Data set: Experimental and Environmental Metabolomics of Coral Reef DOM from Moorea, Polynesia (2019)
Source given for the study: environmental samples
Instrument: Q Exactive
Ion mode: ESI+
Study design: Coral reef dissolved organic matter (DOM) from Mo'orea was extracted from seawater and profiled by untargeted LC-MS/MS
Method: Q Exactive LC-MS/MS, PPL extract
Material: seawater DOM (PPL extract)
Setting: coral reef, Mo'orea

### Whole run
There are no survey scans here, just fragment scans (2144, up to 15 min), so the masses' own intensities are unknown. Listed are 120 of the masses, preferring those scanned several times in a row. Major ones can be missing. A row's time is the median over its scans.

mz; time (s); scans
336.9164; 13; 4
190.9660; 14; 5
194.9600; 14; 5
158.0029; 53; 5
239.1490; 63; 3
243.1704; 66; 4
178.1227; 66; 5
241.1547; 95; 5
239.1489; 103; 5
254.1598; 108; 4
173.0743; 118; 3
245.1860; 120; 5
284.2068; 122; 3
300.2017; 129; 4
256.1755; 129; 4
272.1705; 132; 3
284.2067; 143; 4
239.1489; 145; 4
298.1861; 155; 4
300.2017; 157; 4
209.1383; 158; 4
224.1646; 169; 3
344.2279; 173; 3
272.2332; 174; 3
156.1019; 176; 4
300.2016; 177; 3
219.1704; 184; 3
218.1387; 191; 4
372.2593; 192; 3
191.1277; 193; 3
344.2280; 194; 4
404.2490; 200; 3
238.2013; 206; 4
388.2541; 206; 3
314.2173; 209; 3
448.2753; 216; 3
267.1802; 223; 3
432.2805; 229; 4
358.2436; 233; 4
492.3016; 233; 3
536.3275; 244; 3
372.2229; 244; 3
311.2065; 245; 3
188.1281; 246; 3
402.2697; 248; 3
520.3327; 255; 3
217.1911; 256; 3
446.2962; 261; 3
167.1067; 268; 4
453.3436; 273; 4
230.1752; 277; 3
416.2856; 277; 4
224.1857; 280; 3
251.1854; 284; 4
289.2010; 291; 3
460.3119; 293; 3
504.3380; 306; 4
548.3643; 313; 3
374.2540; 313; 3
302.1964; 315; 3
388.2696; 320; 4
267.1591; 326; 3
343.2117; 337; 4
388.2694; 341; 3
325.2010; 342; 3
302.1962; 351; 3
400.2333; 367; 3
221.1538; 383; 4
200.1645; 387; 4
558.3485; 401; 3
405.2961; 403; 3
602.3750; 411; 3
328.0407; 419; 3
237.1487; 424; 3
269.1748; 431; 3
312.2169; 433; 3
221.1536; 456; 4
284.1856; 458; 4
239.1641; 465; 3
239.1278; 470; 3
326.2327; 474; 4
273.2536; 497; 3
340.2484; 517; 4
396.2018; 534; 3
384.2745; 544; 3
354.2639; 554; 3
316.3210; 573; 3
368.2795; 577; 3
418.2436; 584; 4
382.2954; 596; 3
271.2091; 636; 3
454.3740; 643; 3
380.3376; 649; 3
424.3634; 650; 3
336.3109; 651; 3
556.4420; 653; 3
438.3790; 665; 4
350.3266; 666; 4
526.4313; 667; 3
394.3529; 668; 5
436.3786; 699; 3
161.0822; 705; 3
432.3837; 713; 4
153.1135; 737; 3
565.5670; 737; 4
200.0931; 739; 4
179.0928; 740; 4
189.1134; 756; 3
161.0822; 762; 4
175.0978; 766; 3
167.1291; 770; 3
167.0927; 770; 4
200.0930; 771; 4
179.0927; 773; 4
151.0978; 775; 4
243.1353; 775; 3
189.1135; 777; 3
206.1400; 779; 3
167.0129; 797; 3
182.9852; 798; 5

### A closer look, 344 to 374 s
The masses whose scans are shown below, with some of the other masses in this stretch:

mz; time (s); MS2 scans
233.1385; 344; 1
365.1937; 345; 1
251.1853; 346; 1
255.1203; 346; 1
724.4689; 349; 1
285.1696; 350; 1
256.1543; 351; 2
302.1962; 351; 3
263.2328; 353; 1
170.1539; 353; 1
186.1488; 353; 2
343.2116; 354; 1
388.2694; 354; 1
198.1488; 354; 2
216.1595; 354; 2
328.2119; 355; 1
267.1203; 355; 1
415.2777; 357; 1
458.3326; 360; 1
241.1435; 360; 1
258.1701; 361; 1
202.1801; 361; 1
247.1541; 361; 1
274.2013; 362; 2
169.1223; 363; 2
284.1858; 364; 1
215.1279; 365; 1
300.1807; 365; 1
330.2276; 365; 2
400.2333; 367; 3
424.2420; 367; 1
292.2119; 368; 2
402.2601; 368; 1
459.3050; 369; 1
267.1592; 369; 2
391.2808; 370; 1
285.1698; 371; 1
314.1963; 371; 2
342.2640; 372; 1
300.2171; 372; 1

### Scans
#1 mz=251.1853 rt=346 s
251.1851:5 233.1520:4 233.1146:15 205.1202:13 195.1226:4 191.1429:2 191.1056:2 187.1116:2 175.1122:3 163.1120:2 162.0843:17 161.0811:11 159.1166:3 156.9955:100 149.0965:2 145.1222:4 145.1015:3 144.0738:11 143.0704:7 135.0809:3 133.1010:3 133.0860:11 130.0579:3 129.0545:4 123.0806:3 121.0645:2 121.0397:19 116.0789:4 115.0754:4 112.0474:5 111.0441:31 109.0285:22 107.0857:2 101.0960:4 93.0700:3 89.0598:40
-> The ion is C12H27O5+.

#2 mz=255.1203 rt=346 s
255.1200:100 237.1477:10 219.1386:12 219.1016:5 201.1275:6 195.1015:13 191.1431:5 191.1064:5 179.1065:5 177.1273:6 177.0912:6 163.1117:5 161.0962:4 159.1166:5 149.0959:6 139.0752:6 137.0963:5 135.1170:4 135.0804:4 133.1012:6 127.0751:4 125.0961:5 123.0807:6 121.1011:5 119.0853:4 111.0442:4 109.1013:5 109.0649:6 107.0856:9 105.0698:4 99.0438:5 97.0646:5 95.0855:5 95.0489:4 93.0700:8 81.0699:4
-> Tentative composition C11H20NaO5+. (p = 0.75).
Peaks: 255.1200 precursor | 195.1015 C11H15O3+ | 179.1065 C11H15O2+ | 177.0912 C11H13O2+ | 163.1117 C11H15O+ | 161.0962 C11H13O+ | 149.0959 C10H13O+ | 139.0752 C8H11O2+ | 137.0963 C9H13O+ | 135.1170 C10H15+ | 135.0804 C9H11O+ | 133.1012 C10H13+ | 127.0751 C7H11O2+ loss of C4H9NaO3 | 125.0961 C8H13O+ loss of C3H7NaO4 | 123.0807 C8H11O+ | 121.1011 C9H13+ | 119.0853 C9H11+ | 111.0442 C6H7O2+ | 109.1013 C8H13+ loss of C3H7NaO5 | 109.0649 C7H9O+ | 107.0856 C8H11+ | 105.0698 C8H9+ | 99.0438 C5H7O2+ loss of C6H13NaO3 | 97.0646 C6H9O+ loss of C5H11NaO4 | 95.0855 C7H11+ loss of C4H9NaO5 | 95.0489 C6H7O+ | 93.0700 C7H9+ | 81.0699 C6H9+ loss of C5H11NaO5

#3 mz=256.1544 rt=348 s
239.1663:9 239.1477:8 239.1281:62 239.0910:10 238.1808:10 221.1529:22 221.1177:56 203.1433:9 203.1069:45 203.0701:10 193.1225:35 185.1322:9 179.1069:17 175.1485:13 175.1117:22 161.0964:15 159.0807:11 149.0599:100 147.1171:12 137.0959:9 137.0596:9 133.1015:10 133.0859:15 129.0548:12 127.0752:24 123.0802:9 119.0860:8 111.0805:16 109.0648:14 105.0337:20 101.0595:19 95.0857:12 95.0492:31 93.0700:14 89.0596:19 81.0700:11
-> C13H22NO4+; most likely C13H18O4 as [M+NH4]+. No structure assigned. (p = 0.97).
Peaks: 239.1281 C13H19O4+ loss of NH3 | 221.1177 C13H17O3+ loss of H2O + NH3 | 203.1069 C13H15O2+ loss of 2 H2O + NH3 | 193.1225 C12H17O2+ loss of CH5NO2 | 179.1069 C11H15O2+ loss of C2H7NO2 | 175.1117 C12H15O+ | 161.0964 C11H13O+ | 159.0807 C11H11O+ | 147.1171 C11H15+ loss of C2H7NO4 | 137.0959 C9H13O+ loss of C4H9NO3 | 137.0596 C8H9O2+ loss of C5H13NO2 | 133.1015 C10H13+ loss of C3H9NO4 | 133.0859 C6H13O3+ loss of C7H9NO | 129.0548 C6H9O3+ loss of C7H13NO | 127.0752 C7H11O2+ loss of C6H11NO2 | 123.0802 C8H11O+ loss of C5H11NO3 | 119.0860 C9H11+ loss of C4H11NO4 | 111.0805 C7H11O+ loss of C6H11NO3 | 109.0648 C7H9O+ loss of C6H13NO3 | 105.0337 C7H5O+ | 101.0595 C5H9O2+ loss of C8H13NO2 | 95.0857 C7H11+ loss of C6H11NO4 | 95.0492 C6H7O+ loss of C7H15NO3 | 93.0700 C7H9+ loss of C6H13NO4 | 89.0596 C4H9O2+ loss of C9H13NO2 | 81.0700 C6H9+ loss of C7H13NO4

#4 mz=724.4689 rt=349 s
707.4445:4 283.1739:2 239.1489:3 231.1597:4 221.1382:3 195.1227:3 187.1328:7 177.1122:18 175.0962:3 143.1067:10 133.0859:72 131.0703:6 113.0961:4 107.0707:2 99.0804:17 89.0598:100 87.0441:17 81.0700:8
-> Tentative composition C32H70NO16+. (p = 0.59).
Peaks: 707.4445 C32H67O16+ loss of NH3 | 231.1597 C12H23O4+ | 187.1328 C10H19O3+ | 177.1122 C8H17O4+ | 143.1067 C8H15O2+ | 133.0859 C6H13O3+ | 131.0703 C6H11O3+ | 99.0804 C6H11O+ | 89.0598 C4H9O2+ | 87.0441 C4H7O2+ | 81.0700 C6H9+
Structure candidates for C32H66O16 [M+NH4]+, most likely first: 11% OCCOCCOCCOCCOCCOCCOCCOCCCCOCCOCCOCCOCCOCCOCCOCCO (in silico) | 4% CCOCCOCCOCCOCCOCCOCCOCCOCCOCCOCCOCCOCCOCCOCCOCCO | 85% other

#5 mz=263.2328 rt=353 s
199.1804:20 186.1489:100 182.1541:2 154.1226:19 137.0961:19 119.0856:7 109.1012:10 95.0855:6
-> Candidate ion formulas, none certain: C13H31N2O3+, score 0.52. Assuming C13H31N2O3+: assigned product ions: 199.1804 C11H23N2O+, 186.1489 C10H20NO2+, 137.0961 C9H13O+, 119.0856 C9H11+, 109.1012 C8H13+, 95.0855 C7H11+. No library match.

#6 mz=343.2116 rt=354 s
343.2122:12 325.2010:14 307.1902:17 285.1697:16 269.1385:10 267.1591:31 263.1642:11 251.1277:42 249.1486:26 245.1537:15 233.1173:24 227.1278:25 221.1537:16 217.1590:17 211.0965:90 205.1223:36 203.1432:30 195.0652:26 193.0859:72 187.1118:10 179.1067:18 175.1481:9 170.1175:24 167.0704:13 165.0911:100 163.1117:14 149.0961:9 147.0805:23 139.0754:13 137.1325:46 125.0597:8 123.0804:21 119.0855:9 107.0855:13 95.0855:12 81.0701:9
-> C18H31O6+; most likely C18H30O6 as [M+H]+. No structure assigned. (p = 0.80).
Peaks: 343.2122 precursor | 325.2010 C18H29O5+ loss of H2O | 307.1902 C18H27O4+ loss of 2 H2O | 285.1697 C15H25O5+ loss of C3H6O | 269.1385 C14H21O5+ loss of C4H10O | 267.1591 C15H23O4+ loss of C3H8O2 | 263.1642 C16H23O3+ | 249.1486 C15H21O3+ | 245.1537 C16H21O2+ | 227.1278 C12H19O4+ loss of C6H12O2 | 221.1537 C14H21O2+ loss of C4H10O4 | 217.1590 C15H21O+ | 211.0965 C11H15O4+ loss of C7H16O2 | 187.1118 C13H15O+ | 179.1067 C11H15O2+ loss of C7H16O4 | 175.1481 C13H19+ loss of C5H12O6 | 167.0704 C9H11O3+ loss of C9H20O3 | 165.0911 C10H13O2+ loss of C8H18O4 | 163.1117 C11H15O+ loss of C7H16O5 | 149.0961 C10H13O+ loss of C8H18O5 | 147.0805 C10H11O+ | 139.0754 C8H11O2+ | 137.1325 C10H17+ | 125.0597 C7H9O2+ | 123.0804 C8H11O+ | 119.0855 C9H11+ | 107.0855 C8H11+ | 95.0855 C7H11+ | 81.0701 C6H9+

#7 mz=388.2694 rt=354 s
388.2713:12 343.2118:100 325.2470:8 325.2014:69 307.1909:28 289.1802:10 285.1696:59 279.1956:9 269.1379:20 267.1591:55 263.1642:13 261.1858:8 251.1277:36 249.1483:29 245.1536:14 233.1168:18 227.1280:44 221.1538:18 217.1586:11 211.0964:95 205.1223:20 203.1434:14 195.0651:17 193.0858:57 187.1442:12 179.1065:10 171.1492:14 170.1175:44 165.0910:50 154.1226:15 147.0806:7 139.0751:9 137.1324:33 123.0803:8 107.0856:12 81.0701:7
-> Tentative composition C20H38NO6+. (p = 0.88).
Peaks: 388.2713 precursor | 343.2118 C18H31O6+ loss of C2H7N | 325.2014 C18H29O5+ | 307.1909 C18H27O4+ | 289.1802 C18H25O3+ | 285.1696 C15H25O5+ loss of C5H13NO | 279.1956 C17H27O3+ | 261.1858 C17H25O2+ | 227.1280 C12H19O4+ loss of C8H19NO2 | 211.0964 C11H15O4+ | 205.1223 C13H17O2+ | 203.1434 C14H19O+ | 195.0651 C10H11O4+ | 193.0858 C11H13O3+ | 179.1065 C11H15O2+ | 170.1175 C9H16NO2+ | 165.0910 C10H13O2+ | 154.1226 C9H16NO+ | 147.0806 C10H11O+ | 139.0751 C8H11O2+ | 137.1324 C10H17+ | 123.0803 C8H11O+ | 107.0856 C8H11+ | 81.0701 C6H9+

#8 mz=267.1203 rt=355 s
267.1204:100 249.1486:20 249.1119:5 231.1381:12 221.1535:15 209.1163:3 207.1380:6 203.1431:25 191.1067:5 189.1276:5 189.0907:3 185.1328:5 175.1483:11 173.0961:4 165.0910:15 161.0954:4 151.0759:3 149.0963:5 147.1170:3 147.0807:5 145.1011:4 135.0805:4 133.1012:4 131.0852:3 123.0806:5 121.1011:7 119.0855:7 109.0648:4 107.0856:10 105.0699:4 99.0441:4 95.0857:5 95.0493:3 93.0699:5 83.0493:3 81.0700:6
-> Tentative composition C12H20NaO5+. This spectrum alone may not be enough to confirm it. (p = 0.67).
Peaks: 267.1204 precursor | 209.1163 C12H17O3+ | 191.1067 C12H15O2+ | 189.0907 C12H13O2+ | 173.0961 C12H13O+ | 165.0910 C10H13O2+ | 161.0954 C11H13O+ | 151.0759 C9H11O2+ | 149.0963 C10H13O+ | 147.1170 C11H15+ | 147.0807 C10H11O+ | 145.1011 C11H13+ | 135.0805 C9H11O+ | 133.1012 C10H13+ | 131.0852 C10H11+ | 123.0806 C8H11O+ loss of C4H9NaO4 | 121.1011 C9H13+ loss of C3H7NaO5 | 119.0855 C9H11+ | 109.0648 C7H9O+ loss of C5H11NaO4 | 107.0856 C8H11+ loss of C4H9NaO5 | 105.0699 C8H9+ | 99.0441 C5H7O2+ loss of C7H13NaO3 | 95.0857 C7H11+ loss of C5H9NaO5 | 95.0493 C6H7O+ loss of C6H13NaO4 | 93.0699 C7H9+ loss of C5H11NaO5 | 83.0493 C5H7O+ loss of C7H13NaO4 | 81.0700 C6H9+ loss of C6H11NaO5

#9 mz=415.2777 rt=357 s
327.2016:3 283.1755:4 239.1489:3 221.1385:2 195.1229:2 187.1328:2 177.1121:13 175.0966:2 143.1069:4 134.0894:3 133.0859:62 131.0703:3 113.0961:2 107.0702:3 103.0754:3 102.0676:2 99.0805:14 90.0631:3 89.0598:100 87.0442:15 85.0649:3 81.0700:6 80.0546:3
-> Low-mass fragments fit 133.0859 C6H13O3+, 99.0805 C6H11O+, 89.0598 C4H9O2+, 87.0442 C4H7O2+, 81.0700 C6H9+. Formula: undetermined. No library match.

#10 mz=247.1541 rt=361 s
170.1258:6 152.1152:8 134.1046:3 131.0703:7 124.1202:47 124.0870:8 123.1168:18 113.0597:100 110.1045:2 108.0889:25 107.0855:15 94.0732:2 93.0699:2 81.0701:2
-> C12H23O5+; most likely C12H22O5 as [M+H]+. No structure assigned. (p = 0.83).
Peaks: 131.0703 C6H11O3+ loss of C6H12O2 | 123.1168 C9H15+ loss of C3H8O5 | 113.0597 C6H9O2+ loss of C6H14O3 | 107.0855 C8H11+

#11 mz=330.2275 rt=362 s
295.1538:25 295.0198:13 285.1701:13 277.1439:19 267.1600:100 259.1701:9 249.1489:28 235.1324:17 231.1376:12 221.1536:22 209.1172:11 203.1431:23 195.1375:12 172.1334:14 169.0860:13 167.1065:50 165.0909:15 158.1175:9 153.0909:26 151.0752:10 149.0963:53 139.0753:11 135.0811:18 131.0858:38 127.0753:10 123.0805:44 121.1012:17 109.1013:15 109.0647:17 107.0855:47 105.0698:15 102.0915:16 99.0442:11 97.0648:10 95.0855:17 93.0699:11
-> C17H32NO5+; most likely C17H28O5 as [M+NH4]+. No structure assigned. (p = 0.74).
Peaks: 285.1701 C15H25O5+ loss of C2H7N | 267.1600 C15H23O4+ | 259.1701 C17H23O2+ | 249.1489 C15H21O3+ | 235.1324 C14H19O3+ | 231.1376 C15H19O2+ | 221.1536 C14H21O2+ | 203.1431 C14H19O+ | 195.1375 C12H19O2+ loss of C5H13NO3 | 172.1334 C9H18NO2+ loss of C8H14O3 | 169.0860 C9H13O3+ loss of C8H19NO2 | 167.1065 C10H15O2+ loss of C7H17NO3 | 165.0909 C10H13O2+ | 158.1175 C8H16NO2+ loss of C9H16O3 | 153.0909 C9H13O2+ loss of C8H19NO3 | 151.0752 C9H11O2+ | 149.0963 C10H13O+ | 139.0753 C8H11O2+ loss of C9H21NO3 | 135.0811 C9H11O+ | 131.0858 C10H11+ | 127.0753 C7H11O2+ | 123.0805 C8H11O+ | 121.1012 C9H13+ | 109.1013 C8H13+ | 109.0647 C7H9O+ | 107.0855 C8H11+ | 105.0698 C8H9+ | 99.0442 C5H7O2+ | 97.0648 C6H9O+ | 95.0855 C7H11+ | 93.0699 C7H9+

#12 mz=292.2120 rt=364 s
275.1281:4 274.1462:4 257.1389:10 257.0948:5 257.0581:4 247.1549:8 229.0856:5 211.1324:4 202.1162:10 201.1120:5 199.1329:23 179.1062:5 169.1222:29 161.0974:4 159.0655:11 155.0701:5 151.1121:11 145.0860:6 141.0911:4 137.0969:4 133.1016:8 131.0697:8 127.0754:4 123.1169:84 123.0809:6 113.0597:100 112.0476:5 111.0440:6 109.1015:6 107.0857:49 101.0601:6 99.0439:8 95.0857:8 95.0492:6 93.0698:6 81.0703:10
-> Tentative composition C14H30NO5+. (p = 0.76).
Peaks: 247.1549 C12H23O5+ loss of C2H7N | 211.1324 C12H19O3+ | 199.1329 C11H19O3+ | 179.1062 C11H15O2+ | 159.0655 C7H11O4+ | 155.0701 C8H11O3+ | 151.1121 C10H15O+ | 145.0860 C7H13O3+ loss of C7H17NO2 | 141.0911 C8H13O2+ | 137.0969 C9H13O+ | 133.1016 C10H13+ | 131.0697 C6H11O3+ loss of C8H19NO2 | 127.0754 C7H11O2+ | 123.1169 C9H15+ | 123.0809 C8H11O+ | 113.0597 C6H9O2+ | 111.0440 C6H7O2+ | 109.1015 C8H13+ | 107.0857 C8H11+ | 101.0601 C5H9O2+ loss of C9H21NO3 | 99.0439 C5H7O2+ | 95.0857 C7H11+ | 95.0492 C6H7O+ | 93.0698 C7H9+ | 81.0703 C6H9+

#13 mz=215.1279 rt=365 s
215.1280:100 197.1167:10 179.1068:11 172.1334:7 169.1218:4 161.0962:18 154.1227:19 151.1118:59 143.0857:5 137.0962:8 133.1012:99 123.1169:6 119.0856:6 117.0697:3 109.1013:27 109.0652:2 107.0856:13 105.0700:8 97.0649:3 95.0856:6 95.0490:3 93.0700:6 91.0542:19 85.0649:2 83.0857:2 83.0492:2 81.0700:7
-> A weak lead: FA 11:2;O2, C11H18O4, [M+H]+. (p = 0.61).
Peaks: 215.1280 precursor | 197.1167 C11H17O3+ loss of H2O | 179.1068 C11H15O2+ loss of 2 H2O | 161.0962 C11H13O+ loss of 3 H2O | 151.1118 C10H15O+ loss of CH2O2 + H2O | 143.0857 C11H11+ | 137.0962 C9H13O+ loss of C2H6O3 | 133.1012 C10H13+ | 123.1169 C9H15+ loss of C2H4O4 | 119.0856 C9H11+ | 109.1013 C8H13+ loss of C3H6O4 | 107.0856 C8H11+ loss of C3H8O4 | 105.0700 C8H9+ | 95.0856 C7H11+ loss of C4H8O4 | 93.0700 C7H9+ loss of C4H10O4 | 91.0542 C7H7+ | 81.0700 C6H9+ loss of C5H10O4

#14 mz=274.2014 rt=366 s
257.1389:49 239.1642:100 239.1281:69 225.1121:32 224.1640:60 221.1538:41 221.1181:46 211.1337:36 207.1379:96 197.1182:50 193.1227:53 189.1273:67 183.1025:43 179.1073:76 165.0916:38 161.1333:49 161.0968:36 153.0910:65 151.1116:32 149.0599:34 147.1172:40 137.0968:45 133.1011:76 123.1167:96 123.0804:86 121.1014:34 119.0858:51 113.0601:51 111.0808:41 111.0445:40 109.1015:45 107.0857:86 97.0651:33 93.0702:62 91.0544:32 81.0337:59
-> Tentative composition C14H28NO4+. (p = 0.89).
Peaks: 239.1642 C14H23O3+ loss of H2O + NH3 | 224.1640 C13H22NO2+ | 221.1538 C14H21O2+ loss of 2 H2O + NH3 | 211.1337 C12H19O3+ | 207.1379 C13H19O2+ | 197.1182 C11H17O3+ | 193.1227 C12H17O2+ | 189.1273 C13H17O+ | 179.1073 C11H15O2+ | 161.1333 C12H17+ | 161.0968 C11H13O+ | 149.0599 C9H9O2+ | 147.1172 C11H15+ | 137.0968 C9H13O+ | 133.1011 C10H13+ | 123.1167 C9H15+ loss of C5H13NO4 | 123.0804 C8H11O+ | 121.1014 C9H13+ | 119.0858 C9H11+ | 113.0601 C6H9O2+ loss of C8H19NO2 | 111.0808 C7H11O+ loss of C7H17NO3 | 111.0445 C6H7O2+ | 109.1015 C8H13+ loss of C6H15NO4 | 107.0857 C8H11+ | 97.0651 C6H9O+ loss of C8H19NO3 | 93.0702 C7H9+ | 91.0544 C7H7+ | 81.0337 C5H5O+

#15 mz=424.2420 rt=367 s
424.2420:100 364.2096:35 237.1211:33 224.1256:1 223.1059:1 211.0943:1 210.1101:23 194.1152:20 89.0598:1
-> C19H35N3NaO6+; most likely C19H35N3O6 as [M+Na]+. No structure assigned. (p = 0.98).
Peaks: 424.2420 precursor | 364.2096 C18H31NNaO5+ loss of CH4N2O | 237.1211 C10H18N2NaO3+ loss of C9H17NO3 | 210.1101 C9H17NNaO3+ | 194.1152 C9H17NNaO2+

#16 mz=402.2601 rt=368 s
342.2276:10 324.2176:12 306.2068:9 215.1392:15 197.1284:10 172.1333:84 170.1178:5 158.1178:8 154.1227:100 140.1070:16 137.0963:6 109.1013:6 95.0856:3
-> Elutes with scan 15, and together they fit one molecule, C19H35N3O6, as [M+Na]+ there and [M+H]+ here. That would make the ion C19H36N3O6+.
Peaks: 342.2276 C18H32NO5+ loss of CH4N2O | 324.2176 C18H30NO4+ loss of CH6N2O2 | 306.2068 C18H28NO3+ | 215.1392 C10H19N2O3+ loss of C9H17NO3 | 197.1284 C10H17N2O2+ | 172.1333 C9H18NO2+ | 170.1178 C9H16NO2+ | 158.1178 C8H16NO2+ | 154.1227 C9H16NO+ | 140.1070 C8H14NO+ | 137.0963 C9H13O+ | 109.1013 C8H13+

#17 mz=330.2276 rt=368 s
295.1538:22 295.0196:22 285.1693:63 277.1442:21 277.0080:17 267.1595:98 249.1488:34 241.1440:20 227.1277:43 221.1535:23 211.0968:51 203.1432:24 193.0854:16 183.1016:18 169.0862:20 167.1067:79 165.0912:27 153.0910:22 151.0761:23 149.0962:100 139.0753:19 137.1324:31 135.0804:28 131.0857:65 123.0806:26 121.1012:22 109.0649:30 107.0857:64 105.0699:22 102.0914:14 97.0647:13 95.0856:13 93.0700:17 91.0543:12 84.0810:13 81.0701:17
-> C17H32NO5+; most likely C17H28O5 as [M+NH4]+. No structure assigned. (p = 0.74).
Peaks: 285.1693 C15H25O5+ loss of C2H7N | 267.1595 C15H23O4+ | 249.1488 C15H21O3+ | 241.1440 C13H21O4+ loss of C4H11NO | 227.1277 C12H19O4+ loss of C5H13NO | 221.1535 C14H21O2+ | 203.1432 C14H19O+ | 183.1016 C10H15O3+ loss of C7H17NO2 | 169.0862 C9H13O3+ loss of C8H19NO2 | 167.1067 C10H15O2+ loss of C7H17NO3 | 165.0912 C10H13O2+ | 153.0910 C9H13O2+ loss of C8H19NO3 | 151.0761 C9H11O2+ | 149.0962 C10H13O+ | 139.0753 C8H11O2+ loss of C9H21NO3 | 137.1324 C10H17+ loss of C7H15NO5 | 135.0804 C9H11O+ | 131.0857 C10H11+ | 123.0806 C8H11O+ | 121.1012 C9H13+ | 109.0649 C7H9O+ | 107.0857 C8H11+ | 105.0699 C8H9+ | 97.0647 C6H9O+ | 95.0856 C7H11+ | 93.0700 C7H9+ | 91.0543 C7H7+ | 81.0701 C6H9+

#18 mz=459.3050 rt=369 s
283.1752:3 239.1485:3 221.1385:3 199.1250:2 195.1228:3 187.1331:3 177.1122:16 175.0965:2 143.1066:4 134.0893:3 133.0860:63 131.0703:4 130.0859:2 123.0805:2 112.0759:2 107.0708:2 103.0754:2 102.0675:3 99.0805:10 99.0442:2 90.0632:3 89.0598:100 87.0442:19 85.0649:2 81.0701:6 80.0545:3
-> Low-mass fragments fit 133.0860 C6H13O3+, 99.0805 C6H11O+, 89.0598 C4H9O2+, 87.0442 C4H7O2+, 81.0701 C6H9+. Formula: undetermined. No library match.

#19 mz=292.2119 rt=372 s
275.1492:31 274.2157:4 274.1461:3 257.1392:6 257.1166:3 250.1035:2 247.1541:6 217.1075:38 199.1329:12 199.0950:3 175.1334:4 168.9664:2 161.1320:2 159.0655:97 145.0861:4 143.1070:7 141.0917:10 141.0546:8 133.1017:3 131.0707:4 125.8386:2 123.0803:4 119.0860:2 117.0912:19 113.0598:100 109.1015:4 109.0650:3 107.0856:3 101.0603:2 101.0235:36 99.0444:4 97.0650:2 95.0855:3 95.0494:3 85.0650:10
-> C14H30NO5+; most likely C14H26O5 as [M+NH4]+. No structure assigned. (p = 0.89).
Peaks: 247.1541 C12H23O5+ loss of C2H7N | 199.1329 C11H19O3+ | 175.1334 C9H19O3+ loss of C5H11NO2 | 159.0655 C7H11O4+ | 145.0861 C7H13O3+ loss of C7H17NO2 | 143.1070 C8H15O2+ loss of C6H15NO3 | 141.0917 C8H13O2+ | 141.0546 C7H9O3+ | 123.0803 C8H11O+ | 117.0912 C6H13O2+ loss of C8H17NO3 | 113.0598 C6H9O2+ | 101.0235 C4H5O3+ | 99.0444 C5H7O2+ | 85.0650 C5H9O+

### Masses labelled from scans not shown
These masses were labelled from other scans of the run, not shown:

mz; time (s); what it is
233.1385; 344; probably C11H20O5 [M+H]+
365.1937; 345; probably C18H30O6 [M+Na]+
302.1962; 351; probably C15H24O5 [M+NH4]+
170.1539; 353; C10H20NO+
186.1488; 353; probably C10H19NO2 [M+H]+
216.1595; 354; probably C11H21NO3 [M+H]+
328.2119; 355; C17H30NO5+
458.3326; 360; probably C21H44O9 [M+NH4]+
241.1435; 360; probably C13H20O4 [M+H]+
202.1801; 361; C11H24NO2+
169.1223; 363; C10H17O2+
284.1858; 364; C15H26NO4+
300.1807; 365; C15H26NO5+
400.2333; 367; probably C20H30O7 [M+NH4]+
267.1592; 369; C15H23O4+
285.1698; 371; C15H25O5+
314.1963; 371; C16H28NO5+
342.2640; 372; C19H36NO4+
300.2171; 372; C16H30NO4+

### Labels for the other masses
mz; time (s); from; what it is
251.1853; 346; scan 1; probably C12H27O5+
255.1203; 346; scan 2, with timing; probably [M+Na]+ of the molecule that gives 233.1385 (C11H20O5)
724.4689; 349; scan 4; tentatively C32H70NO16+, in a PEG-type series, so probably a contaminant
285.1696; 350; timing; probably [M+H]+ of the molecule that gives 302.1962 (C15H24O5)
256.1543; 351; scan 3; probably C13H18O4 [M+NH4]+
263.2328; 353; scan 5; unknown
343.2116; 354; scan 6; probably C18H30O6 [M+H]+
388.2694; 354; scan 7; tentatively C20H38NO6+
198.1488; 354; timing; probably [M+H-H2O]+ of the molecule that gives 216.1595 (C11H21NO3)
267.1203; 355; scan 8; tentatively C12H20NaO5+
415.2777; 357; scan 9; unknown
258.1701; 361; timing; probably [M+NH4]+ of the molecule that gives 241.1435 (C13H20O4)
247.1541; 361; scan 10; probably C12H22O5 [M+H]+
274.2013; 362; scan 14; tentatively C14H28NO4+
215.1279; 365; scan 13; tentatively FA 11:2;O2, C11H18O4 [M+H]+
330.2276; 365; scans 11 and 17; probably C17H28O5 [M+NH4]+
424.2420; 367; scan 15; probably C19H35N3O6 [M+Na]+
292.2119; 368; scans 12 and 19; probably C14H26O5 [M+NH4]+
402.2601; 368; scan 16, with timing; probably [M+H]+ of the molecule that gives 424.2420 (C19H35N3O6)
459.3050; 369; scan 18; unknown
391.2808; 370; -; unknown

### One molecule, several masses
- At 344 s, 2 masses probably come from one molecule, C11H20O5: 233.1385 [M+H]+ and 255.1203 [M+Na]+.
- At 351 s, 2 masses probably come from one molecule, C15H24O5: 302.1962 [M+NH4]+ and 285.1696 [M+H]+.
- At 354 s, 2 masses probably come from one molecule, C11H21NO3: 216.1595 [M+H]+ and 198.1488 [M+H-H2O]+.
- At 360 s, 2 masses probably come from one molecule, C13H20O4: 241.1435 [M+H]+ and 258.1701 [M+NH4]+.
- At 367 s, 2 masses probably come from one molecule, C19H35N3O6: 424.2420 [M+Na]+ and 402.2601 [M+H]+.